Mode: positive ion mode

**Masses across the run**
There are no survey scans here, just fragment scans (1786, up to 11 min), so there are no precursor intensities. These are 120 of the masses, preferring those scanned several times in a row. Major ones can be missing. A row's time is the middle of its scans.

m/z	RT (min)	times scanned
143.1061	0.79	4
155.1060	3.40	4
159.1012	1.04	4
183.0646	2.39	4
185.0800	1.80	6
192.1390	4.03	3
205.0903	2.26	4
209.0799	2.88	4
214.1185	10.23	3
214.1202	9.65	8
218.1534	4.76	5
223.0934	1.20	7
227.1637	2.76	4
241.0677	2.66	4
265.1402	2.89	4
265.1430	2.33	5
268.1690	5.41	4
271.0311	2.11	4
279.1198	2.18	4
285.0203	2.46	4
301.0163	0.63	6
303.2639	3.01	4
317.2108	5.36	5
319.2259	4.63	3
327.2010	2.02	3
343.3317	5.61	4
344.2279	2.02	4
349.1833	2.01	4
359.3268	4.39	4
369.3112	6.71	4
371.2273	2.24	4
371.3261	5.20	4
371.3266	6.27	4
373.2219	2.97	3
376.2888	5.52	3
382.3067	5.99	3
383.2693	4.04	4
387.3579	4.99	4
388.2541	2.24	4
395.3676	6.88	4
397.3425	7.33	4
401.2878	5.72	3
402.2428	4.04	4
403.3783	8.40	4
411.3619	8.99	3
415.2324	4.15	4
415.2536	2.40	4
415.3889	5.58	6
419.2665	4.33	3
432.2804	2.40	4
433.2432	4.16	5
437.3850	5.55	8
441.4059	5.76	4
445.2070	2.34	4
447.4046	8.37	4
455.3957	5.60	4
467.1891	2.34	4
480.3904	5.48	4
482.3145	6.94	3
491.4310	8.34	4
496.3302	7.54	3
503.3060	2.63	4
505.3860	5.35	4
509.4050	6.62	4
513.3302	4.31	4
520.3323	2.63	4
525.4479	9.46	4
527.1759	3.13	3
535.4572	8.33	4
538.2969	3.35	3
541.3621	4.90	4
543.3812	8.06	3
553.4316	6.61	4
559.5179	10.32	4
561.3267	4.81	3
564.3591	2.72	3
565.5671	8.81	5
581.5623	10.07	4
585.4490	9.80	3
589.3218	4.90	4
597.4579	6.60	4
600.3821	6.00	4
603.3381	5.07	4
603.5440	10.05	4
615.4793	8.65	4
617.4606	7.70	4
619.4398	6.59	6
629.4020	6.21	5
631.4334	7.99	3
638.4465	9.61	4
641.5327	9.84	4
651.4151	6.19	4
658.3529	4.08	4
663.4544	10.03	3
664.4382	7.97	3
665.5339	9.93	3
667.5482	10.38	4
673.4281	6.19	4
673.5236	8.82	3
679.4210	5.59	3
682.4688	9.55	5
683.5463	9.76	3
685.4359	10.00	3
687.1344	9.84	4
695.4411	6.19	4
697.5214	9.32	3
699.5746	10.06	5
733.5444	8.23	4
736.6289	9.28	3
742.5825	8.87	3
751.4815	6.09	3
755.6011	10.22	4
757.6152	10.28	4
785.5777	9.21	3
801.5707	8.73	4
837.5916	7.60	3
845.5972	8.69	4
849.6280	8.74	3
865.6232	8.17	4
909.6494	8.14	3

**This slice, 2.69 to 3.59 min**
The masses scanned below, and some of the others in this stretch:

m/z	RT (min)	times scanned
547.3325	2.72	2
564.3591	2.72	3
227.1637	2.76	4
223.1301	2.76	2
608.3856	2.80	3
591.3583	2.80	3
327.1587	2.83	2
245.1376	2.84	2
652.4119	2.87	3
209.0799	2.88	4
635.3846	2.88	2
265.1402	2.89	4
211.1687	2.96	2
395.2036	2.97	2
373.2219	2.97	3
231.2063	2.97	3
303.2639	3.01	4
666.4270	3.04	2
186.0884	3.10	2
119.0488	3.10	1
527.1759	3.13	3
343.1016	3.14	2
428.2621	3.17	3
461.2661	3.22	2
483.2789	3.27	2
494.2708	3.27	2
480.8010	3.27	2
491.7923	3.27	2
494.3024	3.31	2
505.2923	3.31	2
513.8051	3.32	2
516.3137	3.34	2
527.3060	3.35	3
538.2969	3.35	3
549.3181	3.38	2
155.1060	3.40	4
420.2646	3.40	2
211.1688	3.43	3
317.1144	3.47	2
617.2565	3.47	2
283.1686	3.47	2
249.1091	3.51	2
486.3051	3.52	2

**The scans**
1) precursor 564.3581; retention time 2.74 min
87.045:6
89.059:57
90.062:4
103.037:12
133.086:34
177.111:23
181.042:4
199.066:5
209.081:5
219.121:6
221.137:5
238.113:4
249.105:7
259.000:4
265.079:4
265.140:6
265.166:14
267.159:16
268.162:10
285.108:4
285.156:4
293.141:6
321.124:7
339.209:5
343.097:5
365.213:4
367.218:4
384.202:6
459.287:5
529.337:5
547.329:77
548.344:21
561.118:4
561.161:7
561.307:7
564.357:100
Composition C24H54NO13+; not identified further. Estimated probability 0.95. Class: Organooxygen compounds.
Peak assignments: 89.059 = C4H9O2+; 133.086 = C6H13O3+; 219.121 = C10H19O5+; 221.137 = C10H21O5+; 265.166 = C15H23NO3+•; 267.159 = C18H21NO+•; 547.329 = C24H51O13+; 564.357 = C24H54NO13+ precursor

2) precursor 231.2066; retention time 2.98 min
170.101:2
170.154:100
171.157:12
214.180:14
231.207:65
Tentative composition C12H27N2O2+. The call may need more than this one scan. Estimated probability 0.84.
Peak assignments: 170.154 = C10H20NO+; 214.180 = C12H24NO2+; 231.207 = C12H27N2O2+ precursor
Ranked candidates for C12H26N2O2 [M+H]+: N-[2-(2-hydroxyethylamino)ethyl]octanamide, CCCCCCCC(=O)NCCNCCO (11%); something else (89%)

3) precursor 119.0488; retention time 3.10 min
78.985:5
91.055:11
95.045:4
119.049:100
Tentative composition C8H7O+.

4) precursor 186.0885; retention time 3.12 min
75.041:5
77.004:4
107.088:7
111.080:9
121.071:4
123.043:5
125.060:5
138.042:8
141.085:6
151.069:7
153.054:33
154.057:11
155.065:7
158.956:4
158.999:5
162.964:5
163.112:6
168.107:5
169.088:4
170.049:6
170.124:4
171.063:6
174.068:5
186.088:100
Low-mass fragments fit 111.080 C7H11O+. No confident formula. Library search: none.

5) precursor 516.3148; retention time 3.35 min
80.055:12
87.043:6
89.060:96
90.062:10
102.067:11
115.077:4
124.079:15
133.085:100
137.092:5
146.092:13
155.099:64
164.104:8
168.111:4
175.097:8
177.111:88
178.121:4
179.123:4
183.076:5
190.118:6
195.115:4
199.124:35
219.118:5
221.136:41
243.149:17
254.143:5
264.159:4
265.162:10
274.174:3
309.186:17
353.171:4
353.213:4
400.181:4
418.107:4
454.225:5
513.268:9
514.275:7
Tentative composition C26H46NO9+. This scan alone may not settle the call. Estimated probability 0.76.
Peak assignments: 87.043 = C4H7O2+; 89.060 = C4H9O2+; 133.085 = C6H13O3+; 265.162 = C12H25O6+

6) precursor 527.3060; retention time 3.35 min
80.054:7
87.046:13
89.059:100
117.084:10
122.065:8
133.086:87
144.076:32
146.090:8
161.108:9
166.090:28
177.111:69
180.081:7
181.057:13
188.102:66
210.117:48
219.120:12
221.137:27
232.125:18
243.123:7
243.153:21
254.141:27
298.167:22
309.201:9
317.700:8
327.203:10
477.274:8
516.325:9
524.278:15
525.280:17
Tentative composition C24H47O12+. This scan alone may not settle the call.

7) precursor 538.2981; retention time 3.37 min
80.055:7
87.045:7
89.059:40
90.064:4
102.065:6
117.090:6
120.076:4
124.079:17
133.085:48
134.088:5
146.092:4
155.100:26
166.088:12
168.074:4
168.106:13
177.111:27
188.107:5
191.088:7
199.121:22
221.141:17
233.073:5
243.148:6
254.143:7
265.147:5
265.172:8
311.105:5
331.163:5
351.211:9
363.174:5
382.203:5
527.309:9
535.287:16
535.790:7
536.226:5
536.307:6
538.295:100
Tentative composition C26H45NNaO9+. This ion alone may not settle the call.

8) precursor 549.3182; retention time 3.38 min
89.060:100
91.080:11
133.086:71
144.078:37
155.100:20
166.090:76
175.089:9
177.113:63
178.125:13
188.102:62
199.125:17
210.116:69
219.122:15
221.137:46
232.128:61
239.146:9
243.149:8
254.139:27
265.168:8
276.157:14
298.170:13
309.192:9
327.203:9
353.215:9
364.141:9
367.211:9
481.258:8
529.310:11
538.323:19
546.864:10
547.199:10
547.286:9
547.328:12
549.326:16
Losses from the precursor: HF to 529.310. Low-mass fragments fit 89.060 C4H9O2+. Commonly read as 89.060 (polyethylene glycol unit), though other structures fit. No confident formula. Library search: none.

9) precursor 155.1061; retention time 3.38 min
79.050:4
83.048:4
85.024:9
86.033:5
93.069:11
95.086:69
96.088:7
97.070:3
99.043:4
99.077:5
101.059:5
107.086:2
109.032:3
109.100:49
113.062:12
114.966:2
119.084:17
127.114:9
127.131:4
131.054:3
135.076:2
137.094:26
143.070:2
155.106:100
Likely formula C9H14O2 ([M+H]+, ion C9H15O2+). Estimated probability 0.90. Class: Lactones. This scan alone may not settle the call.
Peak assignments: 83.048 = C5H7O+; 93.069 = C7H9+; 95.086 = C7H11+; 99.043 = C5H7O2+; 101.059 = C5H9O2+; 109.100 = C8H13+; 155.106 = C9H15O2+ precursor
Ranked candidates for C9H14O2 [M+H]+: Octahydrocoumarin, trans-(-)-, O=C1CCC2CCCCC2O1 (30%); 5-pent-1-enyloxolan-2-one, CCCC=CC1CCC(=O)O1 (16%); 5-(3-methylbut-1-enyl)oxolan-2-one, CC(C)C=CC1CCC(=O)O1 (4%); 5-(2,2-dimethylcyclopropyl)oxolan-2-one, CC1(C)CC1C1CCC(=O)O1 (3%); something else (47%)

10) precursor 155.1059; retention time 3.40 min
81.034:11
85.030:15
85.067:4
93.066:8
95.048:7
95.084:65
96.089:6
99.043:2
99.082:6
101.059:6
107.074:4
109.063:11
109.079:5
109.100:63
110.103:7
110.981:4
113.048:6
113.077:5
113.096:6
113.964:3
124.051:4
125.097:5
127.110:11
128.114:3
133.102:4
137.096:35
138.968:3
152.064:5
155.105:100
Tentative composition C9H15O2+. This scan alone may not settle the call. Estimated probability 0.82.
Peak assignments: 95.048 = C6H7O+; 95.084 = C7H11+; 101.059 = C5H9O2+; 109.100 = C8H13+; 113.096 = C7H13O+; 137.096 = C9H13O+; 155.105 = C9H15O2+ precursor

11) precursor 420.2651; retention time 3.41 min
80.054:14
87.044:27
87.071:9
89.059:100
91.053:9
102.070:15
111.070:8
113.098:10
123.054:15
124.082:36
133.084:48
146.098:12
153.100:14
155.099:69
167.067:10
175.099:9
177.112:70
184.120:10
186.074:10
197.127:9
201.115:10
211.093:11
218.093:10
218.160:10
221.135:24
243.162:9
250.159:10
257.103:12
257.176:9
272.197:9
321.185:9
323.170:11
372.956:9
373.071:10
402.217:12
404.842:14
Low-mass fragments fit 91.053 C7H7+, 89.059 C4H9O2+, 87.044 C4H7O2+. Commonly read as 89.059 (polyethylene glycol unit), though other structures fit. No confident formula. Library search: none.

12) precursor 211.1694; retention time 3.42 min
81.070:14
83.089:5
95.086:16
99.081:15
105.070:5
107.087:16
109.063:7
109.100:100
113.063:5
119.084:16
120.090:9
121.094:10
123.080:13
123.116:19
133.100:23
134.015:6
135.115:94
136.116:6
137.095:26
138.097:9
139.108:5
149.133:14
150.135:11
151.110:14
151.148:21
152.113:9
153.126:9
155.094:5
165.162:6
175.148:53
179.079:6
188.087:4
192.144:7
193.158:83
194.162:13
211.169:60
Likely formula C13H22O2 ([M+H]+, ion C13H23O2+). This scan alone may not settle the call. Estimated probability 0.89.
Peak assignments: 105.070 = C8H9+; 109.100 = C8H13+; 123.080 = C8H11O+; 123.116 = C9H15+; 133.100 = C10H13+; 137.095 = C9H13O+; 151.110 = C10H15O+; 151.148 = C11H19+; 153.126 = C10H17O+; 175.148 = C13H19+; 193.158 = C13H21O+; 211.169 = C13H23O2+ precursor

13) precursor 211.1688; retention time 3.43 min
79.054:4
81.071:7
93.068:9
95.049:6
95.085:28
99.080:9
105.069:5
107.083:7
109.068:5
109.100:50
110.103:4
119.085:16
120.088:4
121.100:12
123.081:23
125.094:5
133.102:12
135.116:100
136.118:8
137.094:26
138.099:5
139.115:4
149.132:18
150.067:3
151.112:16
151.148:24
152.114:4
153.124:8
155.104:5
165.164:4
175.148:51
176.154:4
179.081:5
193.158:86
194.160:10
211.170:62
Losses from the precursor: H2O to 193.158, 2 H2O to 175.148. Candidate ion formulas, none certain: C13H23O2+, score 0.94. If C13H23O2+: assigned ions: 193.158 C13H21O+, 175.148 C13H19+, 151.112 C10H15O+, 149.132 C11H17+, 135.116 C10H15+, 121.100 C9H13+, 109.100 C8H13+, 105.069 C8H9+, 99.080 C6H11O+, 95.085 C7H11+, 95.049 C6H7O+. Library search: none.

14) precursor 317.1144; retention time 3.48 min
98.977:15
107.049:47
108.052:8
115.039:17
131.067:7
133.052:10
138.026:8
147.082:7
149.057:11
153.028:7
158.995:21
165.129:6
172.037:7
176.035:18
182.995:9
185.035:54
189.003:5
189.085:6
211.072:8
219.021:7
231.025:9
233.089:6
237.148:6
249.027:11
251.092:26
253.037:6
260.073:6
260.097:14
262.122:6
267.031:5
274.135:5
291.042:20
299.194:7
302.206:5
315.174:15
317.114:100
Tentative composition C19H18NaO3+. This ion alone may not settle the call.

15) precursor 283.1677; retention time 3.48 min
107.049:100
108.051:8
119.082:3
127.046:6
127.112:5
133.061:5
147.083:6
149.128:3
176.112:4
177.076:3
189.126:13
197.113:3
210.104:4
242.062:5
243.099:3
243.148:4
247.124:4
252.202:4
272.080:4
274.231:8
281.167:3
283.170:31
Tentative composition C19H23O2+. This scan alone may not settle the call. Estimated probability 0.89.
Peak assignments: 107.049 = C7H7O+; 127.112 = C8H15O+; 189.126 = C13H17O+; 283.170 = C19H23O2+ precursor

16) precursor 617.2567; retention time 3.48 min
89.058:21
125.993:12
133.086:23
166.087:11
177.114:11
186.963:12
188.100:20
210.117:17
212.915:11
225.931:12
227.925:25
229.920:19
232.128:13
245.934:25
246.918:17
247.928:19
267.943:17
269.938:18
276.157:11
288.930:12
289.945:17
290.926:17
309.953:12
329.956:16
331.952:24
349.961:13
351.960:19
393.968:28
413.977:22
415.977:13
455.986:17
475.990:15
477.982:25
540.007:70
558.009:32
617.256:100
Tentative composition C30H42NaO12+. This scan alone may not settle the call. Much of the strong signal is not assigned to this ion.

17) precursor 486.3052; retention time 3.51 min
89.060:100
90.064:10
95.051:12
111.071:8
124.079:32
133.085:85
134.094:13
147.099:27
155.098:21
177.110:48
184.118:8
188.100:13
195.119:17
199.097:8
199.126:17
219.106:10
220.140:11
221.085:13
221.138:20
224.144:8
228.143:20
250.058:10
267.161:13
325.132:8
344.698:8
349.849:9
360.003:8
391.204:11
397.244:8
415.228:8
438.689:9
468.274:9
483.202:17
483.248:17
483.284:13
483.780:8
Tentative composition C25H44NO8+.

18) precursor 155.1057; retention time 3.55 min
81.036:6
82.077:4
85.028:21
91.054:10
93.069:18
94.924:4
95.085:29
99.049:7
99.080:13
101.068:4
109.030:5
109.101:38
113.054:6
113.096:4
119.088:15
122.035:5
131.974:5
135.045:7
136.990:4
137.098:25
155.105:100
Losses from the precursor: CH2O2 to 109.101, C2H4O2 to 95.085. Low-mass fragments fit 109.101 C8H13+, 95.085 C7H11+, 93.069 C7H9+, 85.028 C4H5O2+. No confident formula. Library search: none.

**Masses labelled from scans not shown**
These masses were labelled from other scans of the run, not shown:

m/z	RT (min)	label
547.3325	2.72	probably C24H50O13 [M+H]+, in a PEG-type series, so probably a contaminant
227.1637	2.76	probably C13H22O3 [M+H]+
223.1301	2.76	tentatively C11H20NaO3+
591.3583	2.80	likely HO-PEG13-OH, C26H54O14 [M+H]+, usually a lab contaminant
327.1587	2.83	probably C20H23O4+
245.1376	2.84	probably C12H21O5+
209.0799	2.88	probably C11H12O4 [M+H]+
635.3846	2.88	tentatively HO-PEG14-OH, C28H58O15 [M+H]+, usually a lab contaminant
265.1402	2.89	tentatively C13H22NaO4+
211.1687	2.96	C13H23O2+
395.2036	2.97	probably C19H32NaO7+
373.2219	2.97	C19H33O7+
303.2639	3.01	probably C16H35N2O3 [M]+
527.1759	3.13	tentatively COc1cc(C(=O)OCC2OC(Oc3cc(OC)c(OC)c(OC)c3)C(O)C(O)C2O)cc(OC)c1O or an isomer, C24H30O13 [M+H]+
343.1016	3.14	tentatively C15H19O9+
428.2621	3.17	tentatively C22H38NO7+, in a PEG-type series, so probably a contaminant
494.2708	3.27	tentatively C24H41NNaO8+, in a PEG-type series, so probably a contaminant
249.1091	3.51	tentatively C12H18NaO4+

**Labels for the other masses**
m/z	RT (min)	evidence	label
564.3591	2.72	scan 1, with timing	probably [M+NH4]+ of the molecule that gives 547.3325 (C24H50O13), in a PEG-type series, so probably a contaminant
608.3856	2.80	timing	probably [M+NH4]+ of the molecule that gives 591.3583 (likely HO-PEG13-OH), usually a lab contaminant
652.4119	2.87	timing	probably [M+NH4]+ of the molecule that gives 635.3846 (tentatively HO-PEG14-OH), usually a lab contaminant
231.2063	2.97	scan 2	tentatively C12H27N2O2+
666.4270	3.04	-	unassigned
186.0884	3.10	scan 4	unassigned
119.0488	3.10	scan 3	tentatively C8H7O+
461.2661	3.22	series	likely an ethoxylated polymer, in a series with steps of C2H4O
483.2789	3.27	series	likely an ethoxylated polymer, in a series with steps of C2H4O
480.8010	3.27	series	likely an ethoxylated polymer, in a series with steps of C2H4O
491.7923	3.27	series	likely an ethoxylated polymer, in a series with steps of C2H4O
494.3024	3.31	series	likely an ethoxylated polymer, in a series with steps of C2H4O
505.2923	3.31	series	likely an ethoxylated polymer, in a series with steps of C2H4O
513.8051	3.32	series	likely an ethoxylated polymer, in a series with steps of C2H4O
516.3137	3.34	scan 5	tentatively C26H46NO9+, in a PEG-type series, so probably a contaminant
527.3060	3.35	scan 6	tentatively C24H47O12+, in a PEG-type series, so probably a contaminant
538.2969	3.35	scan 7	tentatively C26H45NNaO9+, in a PEG-type series, so probably a contaminant
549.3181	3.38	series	likely an ethoxylated polymer, in a series with steps of C2H4O
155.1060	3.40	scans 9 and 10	probably C9H14O2 [M+H]+
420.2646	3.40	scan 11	unassigned
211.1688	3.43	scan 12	probably C13H22O2 [M+H]+
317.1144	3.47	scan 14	tentatively C19H18NaO3+
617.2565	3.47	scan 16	tentatively C30H42NaO12+ (the spectrum may be mixed)
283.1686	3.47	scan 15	tentatively C19H23O2+
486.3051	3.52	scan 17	tentatively C25H44NO8+

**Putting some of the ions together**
- At 2.72 min, 2 masses probably come from one molecule, C24H50O13, in a PEG-type series, so probably a contaminant: 547.3325 [M+H]+ and 564.3591 [M+NH4]+.
- At 2.80 min, 2 masses probably come from one molecule, likely HO-PEG13-OH (C26H54O14), usually a lab contaminant: 591.3583 [M+H]+ and 608.3856 [M+NH4]+.
- At 2.88 min, 2 masses probably come from one molecule, tentatively HO-PEG14-OH (C28H58O15), usually a lab contaminant: 635.3846 [M+H]+ and 652.4119 [M+NH4]+.